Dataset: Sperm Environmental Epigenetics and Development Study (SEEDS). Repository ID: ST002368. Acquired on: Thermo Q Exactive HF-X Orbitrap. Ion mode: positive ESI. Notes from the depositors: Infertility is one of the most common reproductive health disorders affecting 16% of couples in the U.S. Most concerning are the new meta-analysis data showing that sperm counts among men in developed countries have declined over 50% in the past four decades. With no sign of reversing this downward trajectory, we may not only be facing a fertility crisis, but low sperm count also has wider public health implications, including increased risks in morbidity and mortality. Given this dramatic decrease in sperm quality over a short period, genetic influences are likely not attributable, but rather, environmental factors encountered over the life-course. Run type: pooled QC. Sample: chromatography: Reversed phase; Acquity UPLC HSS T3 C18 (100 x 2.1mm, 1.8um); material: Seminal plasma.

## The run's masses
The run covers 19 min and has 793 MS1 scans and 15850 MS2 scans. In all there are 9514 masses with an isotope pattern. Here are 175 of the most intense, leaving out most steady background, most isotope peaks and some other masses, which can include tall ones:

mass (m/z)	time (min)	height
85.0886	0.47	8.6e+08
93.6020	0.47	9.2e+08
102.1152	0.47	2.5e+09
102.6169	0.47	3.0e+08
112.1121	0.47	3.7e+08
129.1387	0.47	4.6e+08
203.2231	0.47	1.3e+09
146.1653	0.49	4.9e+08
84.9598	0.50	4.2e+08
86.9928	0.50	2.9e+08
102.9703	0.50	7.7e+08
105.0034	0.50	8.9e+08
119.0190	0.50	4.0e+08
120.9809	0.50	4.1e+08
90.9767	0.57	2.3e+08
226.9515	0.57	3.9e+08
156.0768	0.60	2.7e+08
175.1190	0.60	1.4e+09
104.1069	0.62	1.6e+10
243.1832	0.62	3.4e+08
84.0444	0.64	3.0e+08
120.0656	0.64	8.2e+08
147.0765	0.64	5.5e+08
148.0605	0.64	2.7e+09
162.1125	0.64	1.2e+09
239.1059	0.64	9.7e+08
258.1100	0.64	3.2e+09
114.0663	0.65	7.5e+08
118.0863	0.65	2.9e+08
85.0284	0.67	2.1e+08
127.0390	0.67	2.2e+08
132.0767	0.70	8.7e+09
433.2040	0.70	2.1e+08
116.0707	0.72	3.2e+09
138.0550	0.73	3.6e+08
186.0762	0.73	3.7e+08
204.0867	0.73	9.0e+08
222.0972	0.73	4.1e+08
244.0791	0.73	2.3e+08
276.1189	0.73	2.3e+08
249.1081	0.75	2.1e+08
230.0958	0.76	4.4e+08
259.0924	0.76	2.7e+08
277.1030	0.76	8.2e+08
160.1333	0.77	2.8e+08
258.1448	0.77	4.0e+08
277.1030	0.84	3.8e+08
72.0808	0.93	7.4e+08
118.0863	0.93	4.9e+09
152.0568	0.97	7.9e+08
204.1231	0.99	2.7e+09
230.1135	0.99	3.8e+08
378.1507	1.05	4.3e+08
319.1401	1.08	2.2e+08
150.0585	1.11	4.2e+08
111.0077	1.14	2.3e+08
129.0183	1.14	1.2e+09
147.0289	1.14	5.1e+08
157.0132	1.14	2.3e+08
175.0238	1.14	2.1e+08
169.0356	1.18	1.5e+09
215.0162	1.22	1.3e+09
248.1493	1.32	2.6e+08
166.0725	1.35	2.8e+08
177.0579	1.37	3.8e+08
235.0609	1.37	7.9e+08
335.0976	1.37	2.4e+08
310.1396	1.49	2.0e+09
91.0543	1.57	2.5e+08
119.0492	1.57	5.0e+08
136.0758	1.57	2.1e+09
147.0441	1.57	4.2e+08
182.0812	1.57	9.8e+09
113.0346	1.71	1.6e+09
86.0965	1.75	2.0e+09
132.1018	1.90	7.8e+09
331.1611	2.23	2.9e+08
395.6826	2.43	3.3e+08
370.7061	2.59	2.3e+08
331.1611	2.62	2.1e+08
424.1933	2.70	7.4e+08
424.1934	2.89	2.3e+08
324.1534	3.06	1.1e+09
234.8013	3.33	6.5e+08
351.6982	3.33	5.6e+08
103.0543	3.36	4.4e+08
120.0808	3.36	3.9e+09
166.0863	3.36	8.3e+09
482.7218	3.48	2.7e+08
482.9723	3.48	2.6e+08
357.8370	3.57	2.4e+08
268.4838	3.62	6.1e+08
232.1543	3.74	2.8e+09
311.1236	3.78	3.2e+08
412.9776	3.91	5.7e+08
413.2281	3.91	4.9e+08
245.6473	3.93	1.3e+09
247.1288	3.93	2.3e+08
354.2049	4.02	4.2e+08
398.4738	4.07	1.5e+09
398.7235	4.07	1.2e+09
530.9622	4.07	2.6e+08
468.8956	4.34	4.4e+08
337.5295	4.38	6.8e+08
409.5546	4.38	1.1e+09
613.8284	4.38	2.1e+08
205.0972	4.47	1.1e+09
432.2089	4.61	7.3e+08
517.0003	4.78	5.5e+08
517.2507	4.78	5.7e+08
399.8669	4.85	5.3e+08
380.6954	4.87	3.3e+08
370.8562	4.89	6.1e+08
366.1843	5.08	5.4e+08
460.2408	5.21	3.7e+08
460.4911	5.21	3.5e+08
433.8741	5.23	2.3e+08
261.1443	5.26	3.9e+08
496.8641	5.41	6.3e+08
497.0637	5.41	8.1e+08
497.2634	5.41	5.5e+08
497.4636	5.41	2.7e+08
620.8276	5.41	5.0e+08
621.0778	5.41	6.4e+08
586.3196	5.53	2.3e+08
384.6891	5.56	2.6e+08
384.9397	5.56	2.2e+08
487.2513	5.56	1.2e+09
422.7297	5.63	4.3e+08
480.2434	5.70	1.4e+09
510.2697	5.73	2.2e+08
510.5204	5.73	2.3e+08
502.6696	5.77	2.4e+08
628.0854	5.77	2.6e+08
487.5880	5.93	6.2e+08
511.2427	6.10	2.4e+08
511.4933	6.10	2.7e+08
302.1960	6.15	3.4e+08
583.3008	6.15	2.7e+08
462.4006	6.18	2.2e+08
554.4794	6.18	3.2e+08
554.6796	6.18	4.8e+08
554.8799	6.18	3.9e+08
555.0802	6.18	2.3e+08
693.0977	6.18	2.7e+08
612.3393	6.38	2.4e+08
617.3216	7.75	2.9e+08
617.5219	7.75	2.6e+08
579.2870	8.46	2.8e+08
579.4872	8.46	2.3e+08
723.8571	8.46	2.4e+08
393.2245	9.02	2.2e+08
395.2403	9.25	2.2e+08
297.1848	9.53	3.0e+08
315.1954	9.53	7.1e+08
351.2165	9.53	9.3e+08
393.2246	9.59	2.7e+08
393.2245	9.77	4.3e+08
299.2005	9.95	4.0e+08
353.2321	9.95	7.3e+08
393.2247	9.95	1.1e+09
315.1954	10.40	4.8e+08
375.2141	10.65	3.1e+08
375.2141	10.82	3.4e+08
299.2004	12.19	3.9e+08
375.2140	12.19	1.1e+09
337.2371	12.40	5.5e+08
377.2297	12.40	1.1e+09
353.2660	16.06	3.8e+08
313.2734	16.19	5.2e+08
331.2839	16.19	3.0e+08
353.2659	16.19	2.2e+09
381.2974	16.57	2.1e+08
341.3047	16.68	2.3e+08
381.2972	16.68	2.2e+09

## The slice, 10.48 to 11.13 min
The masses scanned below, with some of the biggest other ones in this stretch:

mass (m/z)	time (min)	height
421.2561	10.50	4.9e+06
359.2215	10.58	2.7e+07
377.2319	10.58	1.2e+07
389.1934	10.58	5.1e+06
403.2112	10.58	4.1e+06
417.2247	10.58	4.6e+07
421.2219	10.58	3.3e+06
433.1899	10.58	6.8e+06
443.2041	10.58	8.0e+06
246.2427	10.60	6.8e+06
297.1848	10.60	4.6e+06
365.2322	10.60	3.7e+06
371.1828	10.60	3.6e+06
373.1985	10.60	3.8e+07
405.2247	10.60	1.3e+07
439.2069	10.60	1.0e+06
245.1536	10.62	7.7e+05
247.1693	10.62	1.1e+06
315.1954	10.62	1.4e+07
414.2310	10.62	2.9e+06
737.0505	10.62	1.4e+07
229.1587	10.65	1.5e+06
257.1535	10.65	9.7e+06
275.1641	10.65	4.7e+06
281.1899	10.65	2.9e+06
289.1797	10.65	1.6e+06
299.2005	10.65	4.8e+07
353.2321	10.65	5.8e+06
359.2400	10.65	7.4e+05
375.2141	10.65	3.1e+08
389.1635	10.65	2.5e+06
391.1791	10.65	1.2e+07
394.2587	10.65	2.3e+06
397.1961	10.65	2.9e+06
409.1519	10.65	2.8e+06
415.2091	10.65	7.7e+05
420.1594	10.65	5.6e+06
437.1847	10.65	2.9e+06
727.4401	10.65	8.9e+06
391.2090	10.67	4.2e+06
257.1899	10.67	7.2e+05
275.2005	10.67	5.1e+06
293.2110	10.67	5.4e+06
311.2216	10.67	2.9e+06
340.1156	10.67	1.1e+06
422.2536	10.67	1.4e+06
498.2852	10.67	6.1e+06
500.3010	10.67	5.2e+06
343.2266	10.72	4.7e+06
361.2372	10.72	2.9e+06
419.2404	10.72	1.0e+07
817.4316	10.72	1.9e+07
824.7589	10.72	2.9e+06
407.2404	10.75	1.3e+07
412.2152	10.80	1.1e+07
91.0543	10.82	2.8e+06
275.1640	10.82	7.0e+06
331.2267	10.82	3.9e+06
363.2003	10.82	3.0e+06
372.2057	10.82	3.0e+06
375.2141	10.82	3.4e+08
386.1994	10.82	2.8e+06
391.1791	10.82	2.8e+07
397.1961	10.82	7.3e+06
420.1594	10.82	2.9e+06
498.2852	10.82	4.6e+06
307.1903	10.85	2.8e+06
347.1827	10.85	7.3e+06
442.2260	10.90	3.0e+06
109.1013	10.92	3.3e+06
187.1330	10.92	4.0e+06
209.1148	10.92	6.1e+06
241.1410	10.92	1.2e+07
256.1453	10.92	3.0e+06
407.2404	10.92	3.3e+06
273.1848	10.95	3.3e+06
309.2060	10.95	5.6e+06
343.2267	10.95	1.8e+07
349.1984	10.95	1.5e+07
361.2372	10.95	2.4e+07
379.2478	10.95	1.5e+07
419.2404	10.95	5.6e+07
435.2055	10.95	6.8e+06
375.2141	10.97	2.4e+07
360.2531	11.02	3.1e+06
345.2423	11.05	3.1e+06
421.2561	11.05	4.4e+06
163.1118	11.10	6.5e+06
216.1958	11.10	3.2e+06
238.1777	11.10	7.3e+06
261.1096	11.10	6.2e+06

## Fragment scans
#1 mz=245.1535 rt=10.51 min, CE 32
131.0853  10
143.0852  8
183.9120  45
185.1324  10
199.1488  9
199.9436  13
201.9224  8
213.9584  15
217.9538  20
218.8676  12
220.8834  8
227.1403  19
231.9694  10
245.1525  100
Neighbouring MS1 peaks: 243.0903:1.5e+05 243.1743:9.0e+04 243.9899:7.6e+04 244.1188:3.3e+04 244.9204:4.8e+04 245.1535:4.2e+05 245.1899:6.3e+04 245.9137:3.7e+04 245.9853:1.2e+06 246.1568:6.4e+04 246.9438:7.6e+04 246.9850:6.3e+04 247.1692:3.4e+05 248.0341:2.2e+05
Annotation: The ion is C16H21O2+. A better scan would help confirm this.

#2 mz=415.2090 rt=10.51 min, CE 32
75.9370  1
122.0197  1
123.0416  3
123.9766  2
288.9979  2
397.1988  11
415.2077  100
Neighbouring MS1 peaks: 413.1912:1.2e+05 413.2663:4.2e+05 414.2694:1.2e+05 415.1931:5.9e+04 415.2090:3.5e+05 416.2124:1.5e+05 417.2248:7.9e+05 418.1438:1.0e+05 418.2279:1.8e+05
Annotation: Ion formula probably C22H32NaO6+.
Peak assignments:
- m/z 123.0416 C5H8NaO2+
- m/z 397.1988 C22H30NaO5+ (H2O lost)
- m/z 415.2077 precursor

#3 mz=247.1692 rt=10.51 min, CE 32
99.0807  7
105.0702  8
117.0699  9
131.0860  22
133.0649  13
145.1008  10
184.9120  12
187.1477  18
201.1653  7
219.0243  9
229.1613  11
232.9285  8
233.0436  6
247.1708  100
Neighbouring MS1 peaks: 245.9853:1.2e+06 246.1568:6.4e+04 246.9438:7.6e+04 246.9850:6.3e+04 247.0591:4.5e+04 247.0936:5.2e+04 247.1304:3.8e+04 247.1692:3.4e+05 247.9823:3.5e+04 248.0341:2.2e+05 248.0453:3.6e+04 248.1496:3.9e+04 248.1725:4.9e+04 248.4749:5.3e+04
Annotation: Ion formula probably C16H23O2+.

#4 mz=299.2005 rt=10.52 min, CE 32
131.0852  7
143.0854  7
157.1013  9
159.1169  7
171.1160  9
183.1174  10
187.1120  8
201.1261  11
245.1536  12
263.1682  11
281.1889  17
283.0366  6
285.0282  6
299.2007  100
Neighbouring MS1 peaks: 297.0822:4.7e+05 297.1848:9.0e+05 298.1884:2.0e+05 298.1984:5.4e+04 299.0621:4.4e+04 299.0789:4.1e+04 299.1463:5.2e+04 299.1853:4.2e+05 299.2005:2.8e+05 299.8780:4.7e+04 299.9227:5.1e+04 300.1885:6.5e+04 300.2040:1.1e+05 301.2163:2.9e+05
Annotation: The ion is C20H27O2+. The spectrum may be mixed.
Peak assignments:
- m/z 131.0852 C10H11+
- m/z 143.0854 C11H11+
- m/z 157.1013 C12H13+
- m/z 159.1169 C12H15+
- m/z 171.1160 C13H15+
- m/z 183.1174 C14H15+
- m/z 187.1120 C13H15O+
- m/z 245.1536 C16H21O2+ (C4H6 lost)
- m/z 299.2007 precursor

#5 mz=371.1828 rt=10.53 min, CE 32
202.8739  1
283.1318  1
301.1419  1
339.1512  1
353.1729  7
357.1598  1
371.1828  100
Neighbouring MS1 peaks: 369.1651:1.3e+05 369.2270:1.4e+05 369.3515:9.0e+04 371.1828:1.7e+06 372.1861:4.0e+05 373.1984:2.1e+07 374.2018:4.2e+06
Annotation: C20H28NaO5+; most likely C20H28O5 as [M+Na]+. No structure assigned.
Peak assignments:
- m/z 301.1419 C16H22NaO4+ (C4H6O lost)
- m/z 353.1729 C20H26NaO4+ (H2O lost)
- m/z 371.1828 precursor
Ranked candidates for C20H28O5 [M+Na]+:
- 0.25 Isocohumulone, CC(C)=CCC(=O)C1(O)C(O)=C(C(=O)C(C)C)C(=O)C1CC=C(C)C
- 0.13 C=C(C)C1CC2(O)C(CC3C(=O)C(C(=O)C(C)C)=C(O)C32O)C1(C)C
- 0.62 none of these

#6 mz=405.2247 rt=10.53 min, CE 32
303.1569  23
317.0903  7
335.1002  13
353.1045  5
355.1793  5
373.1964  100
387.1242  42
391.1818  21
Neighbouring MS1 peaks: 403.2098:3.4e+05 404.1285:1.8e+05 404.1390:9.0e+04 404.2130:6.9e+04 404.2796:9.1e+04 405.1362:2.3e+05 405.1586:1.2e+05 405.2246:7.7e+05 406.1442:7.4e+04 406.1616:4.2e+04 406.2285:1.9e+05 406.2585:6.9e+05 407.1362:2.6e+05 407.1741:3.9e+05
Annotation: The ion is C21H34NaO6+. A better scan would help confirm this.

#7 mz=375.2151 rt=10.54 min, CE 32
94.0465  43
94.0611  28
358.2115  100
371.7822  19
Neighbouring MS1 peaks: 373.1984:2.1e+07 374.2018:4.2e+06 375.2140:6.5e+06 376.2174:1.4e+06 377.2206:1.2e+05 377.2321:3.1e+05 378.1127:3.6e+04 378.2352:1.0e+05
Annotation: The ion is C20H32NaO5+. A better scan would help confirm this.
Peak assignments:
- m/z 358.2115 C20H31NaO4+•
Ranked candidates for C20H32O5 [M+Na]+:
- 0.29 Prostaglandin E2, CCCCCC(O)C=CC1C(O)CC(=O)C1CC=CCCCC(=O)O
- 0.07 PGI2, CCCCCC(O)C=CC1C(O)CC2OC(=CCCCC(=O)O)CC21
- 0.03 PGD2 (LMFA03010004), CCCCCC(O)C=CC1C(=O)CC(O)C1CC=CCCCC(=O)O
- 0.61 none of these

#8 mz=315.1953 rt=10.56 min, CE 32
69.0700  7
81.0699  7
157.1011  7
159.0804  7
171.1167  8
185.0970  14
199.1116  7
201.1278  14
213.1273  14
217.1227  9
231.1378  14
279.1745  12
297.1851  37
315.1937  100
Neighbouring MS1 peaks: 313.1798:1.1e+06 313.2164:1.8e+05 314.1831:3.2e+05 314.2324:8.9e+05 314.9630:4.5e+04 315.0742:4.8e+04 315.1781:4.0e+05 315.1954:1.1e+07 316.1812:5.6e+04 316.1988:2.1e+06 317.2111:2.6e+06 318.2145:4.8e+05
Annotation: Precursor loses H2O to 297.1851, 2 H2O to 279.1745. Small ions: 171.1167 C13H15+, 157.1011 C12H13+, 81.0699 C6H9+, 69.0700 C5H9+.

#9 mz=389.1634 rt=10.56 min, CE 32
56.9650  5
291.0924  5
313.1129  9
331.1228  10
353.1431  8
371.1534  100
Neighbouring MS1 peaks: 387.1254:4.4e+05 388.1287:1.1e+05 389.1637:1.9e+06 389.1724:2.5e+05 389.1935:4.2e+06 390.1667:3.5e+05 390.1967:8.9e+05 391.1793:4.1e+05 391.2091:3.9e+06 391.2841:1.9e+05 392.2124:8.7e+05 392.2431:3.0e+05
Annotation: Precursor loses H2O to 371.1534. Tentative formulas, best first: C19H25N4O3S+ 0.10. The spectrum may be mixed.

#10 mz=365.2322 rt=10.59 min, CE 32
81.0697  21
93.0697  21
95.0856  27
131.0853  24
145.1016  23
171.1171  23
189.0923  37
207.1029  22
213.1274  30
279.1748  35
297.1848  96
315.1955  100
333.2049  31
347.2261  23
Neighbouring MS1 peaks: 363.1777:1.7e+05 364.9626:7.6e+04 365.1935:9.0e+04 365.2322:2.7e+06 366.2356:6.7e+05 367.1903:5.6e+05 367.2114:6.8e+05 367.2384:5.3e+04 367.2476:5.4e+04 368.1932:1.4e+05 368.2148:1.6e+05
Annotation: The ion is C21H33O5+.
Peak assignments:
- m/z 81.0697 C6H9+
- m/z 93.0697 C7H9+
- m/z 95.0856 C7H11+
- m/z 131.0853 C10H11+
- m/z 145.1016 C11H13+
- m/z 171.1171 C13H15+
- m/z 279.1748 C20H23O+
- m/z 297.1848 C20H25O2+
- m/z 315.1955 C20H27O3+

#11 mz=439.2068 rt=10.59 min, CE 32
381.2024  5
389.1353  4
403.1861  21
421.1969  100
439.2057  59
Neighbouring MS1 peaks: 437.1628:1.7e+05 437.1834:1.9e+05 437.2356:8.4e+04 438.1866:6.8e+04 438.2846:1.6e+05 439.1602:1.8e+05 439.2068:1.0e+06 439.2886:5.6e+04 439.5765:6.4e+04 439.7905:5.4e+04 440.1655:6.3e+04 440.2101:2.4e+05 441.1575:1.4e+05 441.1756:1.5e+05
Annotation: Precursor loses H2O to 421.1969, 2 H2O to 403.1861.

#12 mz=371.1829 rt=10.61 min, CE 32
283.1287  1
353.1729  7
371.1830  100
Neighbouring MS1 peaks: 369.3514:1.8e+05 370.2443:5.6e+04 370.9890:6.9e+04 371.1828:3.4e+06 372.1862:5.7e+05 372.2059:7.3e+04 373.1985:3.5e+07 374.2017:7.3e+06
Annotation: C20H28NaO5+; most likely C20H28O5 as [M+Na]+. No structure assigned.
Peak assignments:
- m/z 353.1729 C20H26NaO4+ (H2O lost)
- m/z 371.1830 precursor
Ranked candidates for C20H28O5 [M+Na]+:
- 0.16 Isocohumulone, CC(C)=CCC(=O)C1(O)C(O)=C(C(=O)C(C)C)C(=O)C1CC=C(C)C
- 0.03 Elisapterosin A, CC1CC2C3C(C)(C)OC4(O)C(=O)C5(O)C(C)CCC1C25C(=O)C34C
- 0.81 none of these

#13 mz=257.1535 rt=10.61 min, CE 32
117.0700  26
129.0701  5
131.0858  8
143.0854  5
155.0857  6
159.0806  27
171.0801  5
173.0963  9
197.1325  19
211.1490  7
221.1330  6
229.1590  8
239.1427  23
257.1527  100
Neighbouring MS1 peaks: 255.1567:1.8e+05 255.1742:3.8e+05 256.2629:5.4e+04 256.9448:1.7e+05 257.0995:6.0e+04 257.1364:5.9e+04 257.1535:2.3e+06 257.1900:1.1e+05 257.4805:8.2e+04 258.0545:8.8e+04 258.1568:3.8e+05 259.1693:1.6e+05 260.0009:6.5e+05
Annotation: The ion is C17H21O2+.
Peak assignments:
- m/z 117.0700 C9H9+
- m/z 129.0701 C10H9+
- m/z 131.0858 C10H11+
- m/z 143.0854 C11H11+
- m/z 155.0857 C12H11+
- m/z 159.0806 C11H11O+ (C6H10O lost)
- m/z 171.0801 C12H11O+ (C5H10O lost)
- m/z 173.0963 C12H13O+ (C5H8O lost)
- m/z 197.1325 C15H17+ (C2H4O2 lost)
- m/z 211.1490 C16H19+ (CH2O2 lost)
- m/z 221.1330 C17H17+ (2 H2O lost)
- m/z 229.1590 C16H21O+ (CO lost)
- m/z 239.1427 C17H19O+ (H2O lost)
- m/z 257.1527 precursor

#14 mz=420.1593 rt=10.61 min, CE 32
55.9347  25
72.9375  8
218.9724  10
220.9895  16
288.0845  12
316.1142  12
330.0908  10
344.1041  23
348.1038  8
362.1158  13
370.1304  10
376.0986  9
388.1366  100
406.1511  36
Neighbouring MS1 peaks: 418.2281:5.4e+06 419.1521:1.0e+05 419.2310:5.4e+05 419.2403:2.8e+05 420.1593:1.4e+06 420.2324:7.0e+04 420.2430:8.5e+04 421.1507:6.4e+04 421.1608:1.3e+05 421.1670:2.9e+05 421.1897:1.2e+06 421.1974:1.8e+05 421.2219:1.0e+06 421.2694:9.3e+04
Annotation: Probably not a sample metabolite as such: iron adduct ion, FeC18H35NO4Cl+. A better scan would help confirm this.

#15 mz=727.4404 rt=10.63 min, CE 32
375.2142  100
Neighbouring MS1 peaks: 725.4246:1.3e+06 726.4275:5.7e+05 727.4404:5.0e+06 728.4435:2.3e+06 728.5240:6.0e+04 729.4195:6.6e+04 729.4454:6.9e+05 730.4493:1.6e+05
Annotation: Appears at about the same time as scan 7, and the two masses fit one molecule, C20H32O5, as [M+Na]+ there and [2M+Na]+ here. The ion is then C40H64NaO10+.
Peak assignments:
- m/z 375.2142 C20H32NaO5+

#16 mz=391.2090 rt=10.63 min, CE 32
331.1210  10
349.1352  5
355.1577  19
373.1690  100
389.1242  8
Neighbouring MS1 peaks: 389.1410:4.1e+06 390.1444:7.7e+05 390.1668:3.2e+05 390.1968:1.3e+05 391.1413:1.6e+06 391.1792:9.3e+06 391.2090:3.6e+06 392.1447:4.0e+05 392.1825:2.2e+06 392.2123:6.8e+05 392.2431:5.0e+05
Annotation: Ion formula probably C20H32NaO6+. A better scan would help confirm this. The spectrum may be mixed.

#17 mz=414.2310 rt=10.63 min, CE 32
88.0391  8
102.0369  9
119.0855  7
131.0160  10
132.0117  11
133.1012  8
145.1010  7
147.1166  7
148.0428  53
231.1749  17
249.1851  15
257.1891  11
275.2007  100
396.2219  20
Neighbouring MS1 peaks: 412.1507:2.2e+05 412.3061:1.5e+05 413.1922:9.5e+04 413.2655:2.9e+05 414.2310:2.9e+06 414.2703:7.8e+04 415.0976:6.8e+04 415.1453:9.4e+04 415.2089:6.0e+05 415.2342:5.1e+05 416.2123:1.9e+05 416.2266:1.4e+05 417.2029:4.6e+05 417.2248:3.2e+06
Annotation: C21H36NO5S+; most likely C21H35NO5S as [M+H]+. No structure assigned.
Peak assignments:
- m/z 88.0391 C3H6NO2+
- m/z 102.0369 C4H8NS+
- m/z 119.0855 C9H11+
- m/z 131.0160 C5H7O2S+
- m/z 132.0117 C4H6NO2S+
- m/z 133.1012 C10H13+
- m/z 145.1010 C11H13+
- m/z 147.1166 C11H15+
- m/z 148.0428 C5H10NO2S+
- m/z 231.1749 C16H23O+
- m/z 249.1851 C16H25O2+
- m/z 275.2007 C18H27O2+
- m/z 396.2219 C21H34NO4S+ (H2O lost)

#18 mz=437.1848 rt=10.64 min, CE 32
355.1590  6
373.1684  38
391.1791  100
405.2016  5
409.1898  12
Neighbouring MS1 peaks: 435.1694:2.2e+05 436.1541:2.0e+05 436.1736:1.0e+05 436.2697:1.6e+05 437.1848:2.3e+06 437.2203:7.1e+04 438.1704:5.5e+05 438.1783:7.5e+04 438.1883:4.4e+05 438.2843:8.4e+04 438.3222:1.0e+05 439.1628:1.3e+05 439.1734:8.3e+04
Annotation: Precursor loses CO to 409.1898, CH2O2 to 391.1791, CH2O2 + H2O to 373.1684. Tentative formulas, best first: C20H29N4O5S+ 0.26.

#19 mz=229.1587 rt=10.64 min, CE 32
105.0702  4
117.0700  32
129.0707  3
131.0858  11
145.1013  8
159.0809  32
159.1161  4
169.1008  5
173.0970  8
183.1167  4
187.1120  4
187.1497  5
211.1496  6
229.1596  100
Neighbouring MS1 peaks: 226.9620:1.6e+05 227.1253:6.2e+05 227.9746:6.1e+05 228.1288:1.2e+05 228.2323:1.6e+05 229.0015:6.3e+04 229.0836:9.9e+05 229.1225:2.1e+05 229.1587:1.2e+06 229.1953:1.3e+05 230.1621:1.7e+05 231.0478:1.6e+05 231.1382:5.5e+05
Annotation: The ion is C16H21O+.
Peak assignments:
- m/z 105.0702 C8H9+
- m/z 117.0700 C9H9+
- m/z 129.0707 C10H9+
- m/z 131.0858 C10H11+ (C6H10O lost)
- m/z 145.1013 C11H13+ (C5H8O lost)
- m/z 159.0809 C11H11O+ (C5H10 lost)
- m/z 159.1161 C12H15+ (C4H6O lost)
- m/z 169.1008 C13H13+ (C3H8O lost)
- m/z 173.0970 C12H13O+ (C4H8 lost)
- m/z 183.1167 C14H15+ (C2H6O lost)
- m/z 187.1120 C13H15O+ (C3H6 lost)
- m/z 229.1596 precursor

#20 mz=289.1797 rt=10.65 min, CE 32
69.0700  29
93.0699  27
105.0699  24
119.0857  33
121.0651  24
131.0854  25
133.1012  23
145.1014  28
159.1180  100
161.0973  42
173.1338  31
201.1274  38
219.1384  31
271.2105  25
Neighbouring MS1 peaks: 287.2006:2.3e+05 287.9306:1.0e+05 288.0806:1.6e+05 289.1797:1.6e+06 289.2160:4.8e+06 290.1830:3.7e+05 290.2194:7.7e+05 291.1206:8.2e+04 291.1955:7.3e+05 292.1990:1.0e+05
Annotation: The ion is C18H25O3+. The spectrum may be mixed.
Peak assignments:
- m/z 69.0700 C5H9+
- m/z 93.0699 C7H9+
- m/z 105.0699 C8H9+
- m/z 119.0857 C9H11+
- m/z 121.0651 C8H9O+
- m/z 131.0854 C10H11+
- m/z 133.1012 C10H13+
- m/z 145.1014 C11H13+
- m/z 201.1274 C14H17O+ (C4H8O2 lost)
- m/z 219.1384 C14H19O2+ (C4H6O lost)

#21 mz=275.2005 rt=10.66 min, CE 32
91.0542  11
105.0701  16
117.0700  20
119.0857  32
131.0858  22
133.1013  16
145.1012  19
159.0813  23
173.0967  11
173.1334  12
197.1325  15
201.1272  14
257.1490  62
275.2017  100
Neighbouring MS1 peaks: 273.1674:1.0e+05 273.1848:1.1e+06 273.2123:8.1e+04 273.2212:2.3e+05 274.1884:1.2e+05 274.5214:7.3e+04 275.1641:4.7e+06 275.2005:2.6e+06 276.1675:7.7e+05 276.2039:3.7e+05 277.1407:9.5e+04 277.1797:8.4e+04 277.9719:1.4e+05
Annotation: The ion is C18H27O2+. May be an in-source fragment. The spectrum may be mixed.
Peak assignments:
- m/z 91.0542 C7H7+
- m/z 105.0701 C8H9+
- m/z 117.0700 C9H9+
- m/z 119.0857 C9H11+
- m/z 131.0858 C10H11+
- m/z 133.1013 C10H13+
- m/z 145.1012 C11H13+
- m/z 159.0813 C11H11O+
- m/z 173.0967 C12H13O+
- m/z 173.1334 C13H17+
- m/z 197.1325 C15H17+
- m/z 201.1272 C14H17O+ (C4H10O lost)
- m/z 275.2017 precursor

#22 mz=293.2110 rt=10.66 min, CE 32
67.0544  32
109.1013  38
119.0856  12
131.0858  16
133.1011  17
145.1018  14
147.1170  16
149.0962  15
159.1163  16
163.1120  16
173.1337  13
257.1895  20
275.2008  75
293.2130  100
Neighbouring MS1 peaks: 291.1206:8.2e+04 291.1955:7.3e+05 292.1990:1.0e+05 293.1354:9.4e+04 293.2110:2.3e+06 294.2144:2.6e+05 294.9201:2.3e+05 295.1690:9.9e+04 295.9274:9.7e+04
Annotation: The ion is C18H29O3+.
Peak assignments:
- m/z 67.0544 C5H7+
- m/z 109.1013 C8H13+
- m/z 119.0856 C9H11+
- m/z 131.0858 C10H11+
- m/z 133.1011 C10H13+
- m/z 145.1018 C11H13+
- m/z 147.1170 C11H15+
- m/z 149.0962 C10H13O+
- m/z 159.1163 C12H15+
- m/z 163.1120 C11H15O+
- m/z 257.1895 C18H25O+ (2 H2O lost)
- m/z 275.2008 C18H27O2+ (H2O lost)
- m/z 293.2130 precursor

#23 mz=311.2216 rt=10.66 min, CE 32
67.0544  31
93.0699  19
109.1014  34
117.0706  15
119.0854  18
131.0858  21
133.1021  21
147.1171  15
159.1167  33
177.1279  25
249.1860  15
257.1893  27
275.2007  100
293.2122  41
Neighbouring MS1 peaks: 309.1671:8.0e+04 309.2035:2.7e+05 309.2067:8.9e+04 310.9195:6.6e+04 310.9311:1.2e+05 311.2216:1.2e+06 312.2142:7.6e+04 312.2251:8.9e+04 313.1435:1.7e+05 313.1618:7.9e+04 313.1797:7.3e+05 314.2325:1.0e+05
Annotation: The ion is C18H31O4+. Likely class: Fatty Acyls.
Peak assignments:
- m/z 67.0544 C5H7+
- m/z 93.0699 C7H9+
- m/z 109.1014 C8H13+
- m/z 117.0706 C9H9+
- m/z 119.0854 C9H11+
- m/z 131.0858 C10H11+
- m/z 133.1021 C10H13+
- m/z 147.1171 C11H15+
- m/z 159.1167 C12H15+
- m/z 177.1279 C12H17O+
- m/z 249.1860 C16H25O2+ (C2H6O2 lost)
- m/z 257.1893 C18H25O+ (3 H2O lost)
- m/z 275.2007 C18H27O2+ (2 H2O lost)
- m/z 293.2122 C18H29O3+ (H2O lost)

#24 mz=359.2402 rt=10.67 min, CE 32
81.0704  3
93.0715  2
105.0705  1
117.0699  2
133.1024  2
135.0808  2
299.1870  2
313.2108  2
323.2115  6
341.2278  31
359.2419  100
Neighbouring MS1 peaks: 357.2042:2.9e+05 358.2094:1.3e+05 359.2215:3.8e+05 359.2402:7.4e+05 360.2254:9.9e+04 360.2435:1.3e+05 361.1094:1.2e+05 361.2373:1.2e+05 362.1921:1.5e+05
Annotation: Small ions: 135.0808 C9H11O+, 117.0699 C9H9+, 81.0704 C6H9+.

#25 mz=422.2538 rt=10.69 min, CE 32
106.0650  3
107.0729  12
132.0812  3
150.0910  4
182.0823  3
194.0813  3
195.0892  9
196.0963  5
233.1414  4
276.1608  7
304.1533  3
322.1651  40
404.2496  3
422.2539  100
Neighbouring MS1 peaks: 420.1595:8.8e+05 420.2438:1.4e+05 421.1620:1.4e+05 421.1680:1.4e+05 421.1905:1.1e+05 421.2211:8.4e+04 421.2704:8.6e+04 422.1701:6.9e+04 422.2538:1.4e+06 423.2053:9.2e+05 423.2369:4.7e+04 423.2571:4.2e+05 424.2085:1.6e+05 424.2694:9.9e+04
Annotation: Ion formula probably C23H36NO6+.
Peak assignments:
- m/z 106.0650 C7H8N+
- m/z 107.0729 C7H9N+•
- m/z 132.0812 C9H10N+
- m/z 150.0910 C9H12NO+
- m/z 182.0823 C9H12NO3+
- m/z 194.0813 C10H12NO3+
- m/z 195.0892 C10H13NO3+•
- m/z 196.0963 C10H14NO3+
- m/z 322.1651 C17H24NO5+
- m/z 422.2539 precursor

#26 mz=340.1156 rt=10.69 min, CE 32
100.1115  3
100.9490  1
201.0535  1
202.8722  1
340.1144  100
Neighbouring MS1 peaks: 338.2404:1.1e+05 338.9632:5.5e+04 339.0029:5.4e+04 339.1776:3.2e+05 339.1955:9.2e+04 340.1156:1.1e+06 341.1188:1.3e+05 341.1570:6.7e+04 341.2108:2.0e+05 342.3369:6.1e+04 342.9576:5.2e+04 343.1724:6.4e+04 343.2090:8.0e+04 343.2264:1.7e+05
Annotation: Ion formula probably C17H19NNaO5+. A better scan would help confirm this.

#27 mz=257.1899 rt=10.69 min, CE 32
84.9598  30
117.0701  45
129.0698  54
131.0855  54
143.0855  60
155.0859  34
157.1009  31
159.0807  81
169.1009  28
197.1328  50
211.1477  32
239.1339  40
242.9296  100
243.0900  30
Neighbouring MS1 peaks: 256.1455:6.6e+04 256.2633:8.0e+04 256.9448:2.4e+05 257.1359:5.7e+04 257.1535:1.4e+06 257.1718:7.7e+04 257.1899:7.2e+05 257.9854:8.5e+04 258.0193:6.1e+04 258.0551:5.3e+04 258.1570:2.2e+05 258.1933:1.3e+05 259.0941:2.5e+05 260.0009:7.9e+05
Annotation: Appears at about the same time as scan 22, which has this ion among its fragments, so it may be a piece formed before the scan. Without that clue: Ion formula probably C18H25O+. The spectrum may be mixed.
Peak assignments:
- m/z 117.0701 C9H9+
- m/z 129.0698 C10H9+
- m/z 131.0855 C10H11+
- m/z 143.0855 C11H11+
- m/z 155.0859 C12H11+
- m/z 157.1009 C12H13+
- m/z 159.0807 C11H11O+ (C7H14 lost)
- m/z 169.1009 C13H13+ (C5H12O lost)
- m/z 197.1328 C15H17+ (C3H8O lost)
- m/z 211.1477 C16H19+ (C2H6O lost)

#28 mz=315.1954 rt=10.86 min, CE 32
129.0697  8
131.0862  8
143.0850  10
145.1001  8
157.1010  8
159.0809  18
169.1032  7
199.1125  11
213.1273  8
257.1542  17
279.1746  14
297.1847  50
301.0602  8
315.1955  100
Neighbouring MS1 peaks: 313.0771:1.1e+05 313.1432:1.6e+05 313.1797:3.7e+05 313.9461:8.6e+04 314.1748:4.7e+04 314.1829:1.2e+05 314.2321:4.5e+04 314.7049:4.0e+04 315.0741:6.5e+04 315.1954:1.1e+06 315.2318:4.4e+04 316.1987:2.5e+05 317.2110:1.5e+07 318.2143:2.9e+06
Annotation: The ion is C20H27O3+.
Peak assignments:
- m/z 129.0697 C10H9+
- m/z 131.0862 C10H11+
- m/z 143.0850 C11H11+
- m/z 157.1010 C12H13+
- m/z 159.0809 C11H11O+
- m/z 199.1125 C14H15O+
- m/z 213.1273 C15H17O+
- m/z 257.1542 C17H21O2+ (C3H6O lost)
- m/z 279.1746 C20H23O+ (2 H2O lost)
- m/z 297.1847 C20H25O2+ (H2O lost)
- m/z 315.1955 precursor

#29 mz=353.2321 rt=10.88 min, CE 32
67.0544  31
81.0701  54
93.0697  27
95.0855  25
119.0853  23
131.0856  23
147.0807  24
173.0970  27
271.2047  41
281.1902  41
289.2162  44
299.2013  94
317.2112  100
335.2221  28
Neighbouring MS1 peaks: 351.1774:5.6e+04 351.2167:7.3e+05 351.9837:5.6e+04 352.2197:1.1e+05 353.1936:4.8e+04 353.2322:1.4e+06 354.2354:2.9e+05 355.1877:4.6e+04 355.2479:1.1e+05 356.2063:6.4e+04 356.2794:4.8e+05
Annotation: The ion is C20H33O5+.
Peak assignments:
- m/z 67.0544 C5H7+
- m/z 81.0701 C6H9+
- m/z 93.0697 C7H9+
- m/z 95.0855 C7H11+
- m/z 119.0853 C9H11+
- m/z 131.0856 C10H11+
- m/z 147.0807 C10H11O+
- m/z 173.0970 C12H13O+
- m/z 281.1902 C20H25O+
- m/z 289.2162 C19H29O2+ (CH2O2 + H2O lost)
- m/z 299.2013 C20H27O2+ (3 H2O lost)
- m/z 317.2112 C20H29O3+ (2 H2O lost)
- m/z 335.2221 C20H31O4+ (H2O lost)
Ranked candidates:
- 0.07 PGI2, CCCCCC(O)C=CC1C(O)CC2OC(=CCCCC(=O)O)CC21 as [M+H]+
- 0.04 PGF3alpha (LMFA03010138), CCC=CCC(O)C=CC1C(O)CC(O)C1CC=CCCCC(=O)O as [M+H]+
- 0.04 20-hydroxy-PGF2alpha (LMFA03010029), O=C(O)CCCC=CCC1C(O)CC(O)C1C=CC(O)CCCCCO as [M+H-H2O]+
- 0.85 none of these

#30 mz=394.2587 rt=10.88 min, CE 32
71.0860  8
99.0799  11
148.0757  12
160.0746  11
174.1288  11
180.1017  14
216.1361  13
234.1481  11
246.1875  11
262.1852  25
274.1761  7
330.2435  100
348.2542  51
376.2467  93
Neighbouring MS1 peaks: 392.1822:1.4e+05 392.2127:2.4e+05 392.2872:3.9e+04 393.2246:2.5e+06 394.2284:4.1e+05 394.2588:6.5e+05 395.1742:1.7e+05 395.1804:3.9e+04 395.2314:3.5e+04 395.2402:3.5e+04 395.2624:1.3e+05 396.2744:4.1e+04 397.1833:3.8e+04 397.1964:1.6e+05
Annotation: C22H36NO5+; most likely C22H35NO5 as [M+H]+. No structure assigned.
Peak assignments:
- m/z 71.0860 C5H11+
- m/z 99.0799 C6H11O+
- m/z 148.0757 C9H10NO+
- m/z 174.1288 C12H16N+
- m/z 180.1017 C10H14NO2+
- m/z 234.1481 C14H20NO2+
- m/z 330.2435 C21H32NO2+ (CH2O2 + H2O lost)
- m/z 348.2542 C21H34NO3+ (CH2O2 lost)

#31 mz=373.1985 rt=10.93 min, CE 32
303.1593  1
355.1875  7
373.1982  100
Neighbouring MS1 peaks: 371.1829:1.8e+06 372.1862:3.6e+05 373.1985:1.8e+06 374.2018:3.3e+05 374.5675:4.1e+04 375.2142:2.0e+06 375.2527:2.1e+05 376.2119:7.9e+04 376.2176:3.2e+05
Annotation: C20H30NaO5+; most likely C20H30O5 as [M+Na]+. No structure assigned.
Peak assignments:
- m/z 303.1593 C18H23O4+
- m/z 355.1875 C20H28NaO4+ (H2O lost)
- m/z 373.1982 precursor
Ranked candidates for C20H30O5 [M+Na]+:
- 0.15 C=CC1(C)CC(=O)C2(O)C(C)(O1)C(O)C=C1C(C)(C)CCC(O)C12C
- 0.12 CC(C)=CCC1C(=O)C(C(=O)C(C)C)C(=O)C1(O)C(=O)CCC(C)C
- 0.73 none of these

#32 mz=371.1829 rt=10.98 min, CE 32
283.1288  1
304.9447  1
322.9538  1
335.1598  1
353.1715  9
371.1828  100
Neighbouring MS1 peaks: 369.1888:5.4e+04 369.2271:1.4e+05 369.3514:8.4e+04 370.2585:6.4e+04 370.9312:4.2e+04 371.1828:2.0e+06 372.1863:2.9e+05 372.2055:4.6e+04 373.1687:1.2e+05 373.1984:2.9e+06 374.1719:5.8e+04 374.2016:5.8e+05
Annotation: Ion formula probably C20H28NaO5+. A better scan would help confirm this.
Peak assignments:
- m/z 353.1715 C20H26NaO4+ (H2O lost)
- m/z 371.1828 precursor

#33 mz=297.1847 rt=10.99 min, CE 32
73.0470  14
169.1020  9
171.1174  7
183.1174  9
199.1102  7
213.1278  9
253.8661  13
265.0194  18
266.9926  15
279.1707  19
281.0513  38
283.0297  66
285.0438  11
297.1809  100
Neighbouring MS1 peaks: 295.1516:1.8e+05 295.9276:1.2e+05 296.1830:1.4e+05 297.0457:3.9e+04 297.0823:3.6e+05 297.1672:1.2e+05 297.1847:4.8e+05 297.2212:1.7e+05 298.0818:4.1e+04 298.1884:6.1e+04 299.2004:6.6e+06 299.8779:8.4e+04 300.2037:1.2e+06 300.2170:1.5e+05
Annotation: Small ions: 171.1174 C13H15+. The spectrum may be mixed.

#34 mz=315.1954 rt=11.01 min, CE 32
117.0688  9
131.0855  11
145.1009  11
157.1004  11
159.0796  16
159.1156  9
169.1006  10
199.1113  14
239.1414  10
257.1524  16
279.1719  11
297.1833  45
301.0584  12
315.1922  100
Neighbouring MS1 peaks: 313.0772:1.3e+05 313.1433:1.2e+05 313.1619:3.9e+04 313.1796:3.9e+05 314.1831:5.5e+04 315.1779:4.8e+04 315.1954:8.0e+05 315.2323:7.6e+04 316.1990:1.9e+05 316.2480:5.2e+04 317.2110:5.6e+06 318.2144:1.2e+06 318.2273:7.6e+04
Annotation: Small ions: 145.1009 C11H13+, 131.0855 C10H11+.

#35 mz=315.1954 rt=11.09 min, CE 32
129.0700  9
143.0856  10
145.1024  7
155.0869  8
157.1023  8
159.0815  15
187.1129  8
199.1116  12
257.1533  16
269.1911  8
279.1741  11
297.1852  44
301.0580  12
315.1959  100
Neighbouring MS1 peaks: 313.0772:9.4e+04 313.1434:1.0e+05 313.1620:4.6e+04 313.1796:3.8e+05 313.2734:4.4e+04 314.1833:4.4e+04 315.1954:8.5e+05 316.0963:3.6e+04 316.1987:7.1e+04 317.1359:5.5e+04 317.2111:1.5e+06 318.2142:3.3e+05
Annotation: The ion is C20H27O3+.
Peak assignments:
- m/z 129.0700 C10H9+
- m/z 143.0856 C11H11+
- m/z 157.1023 C12H13+
- m/z 159.0815 C11H11O+
- m/z 199.1116 C14H15O+
- m/z 257.1533 C17H21O2+ (C3H6O lost)
- m/z 269.1911 C19H25O+ (CH2O2 lost)
- m/z 279.1741 C20H23O+ (2 H2O lost)
- m/z 297.1852 C20H25O2+ (H2O lost)
- m/z 315.1959 precursor
Ranked candidates for C20H28O4 [M+H-H2O]+:
- 0.15 PGB3 (LMFA03010141), CCC=CCC(O)C=CC1=C(CC=CCCCC(=O)O)C(=O)CC1
- 0.85 none of these

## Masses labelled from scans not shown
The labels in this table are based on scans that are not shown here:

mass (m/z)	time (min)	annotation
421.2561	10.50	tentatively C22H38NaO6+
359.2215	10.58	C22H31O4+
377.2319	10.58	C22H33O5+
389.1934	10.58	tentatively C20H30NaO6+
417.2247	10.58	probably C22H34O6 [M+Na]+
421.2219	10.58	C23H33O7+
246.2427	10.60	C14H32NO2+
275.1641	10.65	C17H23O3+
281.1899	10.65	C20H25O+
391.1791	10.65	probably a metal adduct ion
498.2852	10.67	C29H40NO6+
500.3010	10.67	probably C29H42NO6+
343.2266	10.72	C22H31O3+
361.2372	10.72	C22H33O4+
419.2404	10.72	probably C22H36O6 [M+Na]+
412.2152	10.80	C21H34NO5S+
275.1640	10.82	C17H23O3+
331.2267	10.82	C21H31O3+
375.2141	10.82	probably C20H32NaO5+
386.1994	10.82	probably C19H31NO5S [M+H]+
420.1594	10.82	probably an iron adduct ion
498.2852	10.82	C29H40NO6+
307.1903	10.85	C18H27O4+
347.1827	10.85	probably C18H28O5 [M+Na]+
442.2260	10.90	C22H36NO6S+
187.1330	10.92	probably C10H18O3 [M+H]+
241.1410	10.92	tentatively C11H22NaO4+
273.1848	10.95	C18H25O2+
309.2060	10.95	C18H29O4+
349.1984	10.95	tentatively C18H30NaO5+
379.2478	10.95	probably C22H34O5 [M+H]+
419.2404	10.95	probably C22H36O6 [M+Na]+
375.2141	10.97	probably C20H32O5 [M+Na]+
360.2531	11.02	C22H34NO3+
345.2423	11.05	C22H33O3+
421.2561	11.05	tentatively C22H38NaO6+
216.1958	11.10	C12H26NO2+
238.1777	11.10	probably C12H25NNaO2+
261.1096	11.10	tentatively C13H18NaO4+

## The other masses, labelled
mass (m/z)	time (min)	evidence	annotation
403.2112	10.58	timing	probably [M+H-H2O]+ of the molecule that gives 421.2219 (C23H32O7)
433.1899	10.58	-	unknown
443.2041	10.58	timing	probably [M+Na]+ of the molecule that gives 421.2219 (C23H32O7)
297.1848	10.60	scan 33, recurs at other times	unknown (perhaps background, or a peak's tail)
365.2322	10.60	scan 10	C21H33O5+
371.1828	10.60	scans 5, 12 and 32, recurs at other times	probably C20H28O5 [M+Na]+ (perhaps background, or a peak's tail)
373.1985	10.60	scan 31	probably C20H30O5 [M+Na]+
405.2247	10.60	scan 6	probably C21H34NaO6+
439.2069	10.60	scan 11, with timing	probably [M+2Na-H]+ of the molecule that gives 417.2247 (C22H34O6)
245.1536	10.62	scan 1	probably C16H21O2+
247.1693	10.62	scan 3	tentatively C16H23O2+
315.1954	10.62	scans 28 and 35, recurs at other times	C20H27O3+ (perhaps background, or a peak's tail)
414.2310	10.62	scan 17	probably C21H35NO5S [M+H]+
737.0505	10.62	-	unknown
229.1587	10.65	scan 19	C16H21O+
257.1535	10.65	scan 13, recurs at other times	C17H21O2+ (perhaps background, or a peak's tail)
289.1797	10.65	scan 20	C18H25O3+ (the spectrum may be mixed)
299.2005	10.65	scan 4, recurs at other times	C20H27O2+ (the spectrum may be mixed) (perhaps background, or a peak's tail)
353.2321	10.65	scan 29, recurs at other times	C20H33O5+ (perhaps background, or a peak's tail)
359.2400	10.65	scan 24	unknown
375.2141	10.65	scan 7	probably C20H32NaO5+, which with 397.1961 and 727.4401 fits [M+Na]+ of C20H32O5
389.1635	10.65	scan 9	unknown
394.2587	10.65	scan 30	probably C22H35NO5 [M+H]+
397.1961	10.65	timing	probably [M+2Na-H]+ of the molecule that gives 375.2141 (C20H32O5)
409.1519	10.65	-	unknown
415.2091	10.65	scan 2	tentatively C22H32NaO6+
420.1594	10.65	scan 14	probably an iron adduct ion
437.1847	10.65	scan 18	unknown
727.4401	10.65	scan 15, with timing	probably [2M+Na]+ of the molecule that gives 375.2141 (C20H32O5)
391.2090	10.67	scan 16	tentatively C20H32NaO6+ (the spectrum may be mixed)
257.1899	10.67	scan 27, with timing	C18H25O+, probably an in-source fragment of the molecule that gives 311.2216 (C18H31O4+)
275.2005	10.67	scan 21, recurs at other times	C18H27O2+ (the spectrum may be mixed) (perhaps background, or a peak's tail)
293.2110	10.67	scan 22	C18H29O3+
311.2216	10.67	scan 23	C18H31O4+
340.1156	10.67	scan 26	tentatively C17H19NNaO5+
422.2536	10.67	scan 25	tentatively C23H36NO6+
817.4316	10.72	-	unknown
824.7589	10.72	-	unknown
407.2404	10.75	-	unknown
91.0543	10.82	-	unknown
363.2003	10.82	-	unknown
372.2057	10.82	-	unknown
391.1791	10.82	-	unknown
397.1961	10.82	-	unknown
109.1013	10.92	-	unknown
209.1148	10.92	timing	probably [M+Na]+ of the molecule that gives 187.1330 (C10H18O3)
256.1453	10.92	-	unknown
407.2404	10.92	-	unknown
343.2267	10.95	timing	probably [M+H-2H2O]+ of the molecule that gives 379.2478 (C22H34O5)
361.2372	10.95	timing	probably [M+H-H2O]+ of the molecule that gives 379.2478 (C22H34O5)
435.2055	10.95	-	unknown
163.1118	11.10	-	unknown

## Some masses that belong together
- At 10.58 min, 2 masses probably come from one molecule, C22H34O6: 417.2247 [M+Na]+ and 439.2069 [M+2Na-H]+.
- At 10.58 min, 3 masses probably come from one molecule, C23H32O7: 421.2219 [M+H]+, 443.2041 [M+Na]+ and 403.2112 [M+H-H2O]+.
- At 10.65 min, 3 masses probably come from one molecule, C20H32O5: 375.2141 [M+Na]+, 397.1961 [M+2Na-H]+ and 727.4401 [2M+Na]+.
- At 10.92 min, 2 masses probably come from one molecule, C10H18O3: 187.1330 [M+H]+ and 209.1148 [M+Na]+.
- At 10.95 min, 3 masses probably come from one molecule, C22H34O5: 379.2478 [M+H]+, 361.2372 [M+H-H2O]+ and 343.2267 [M+H-2H2O]+.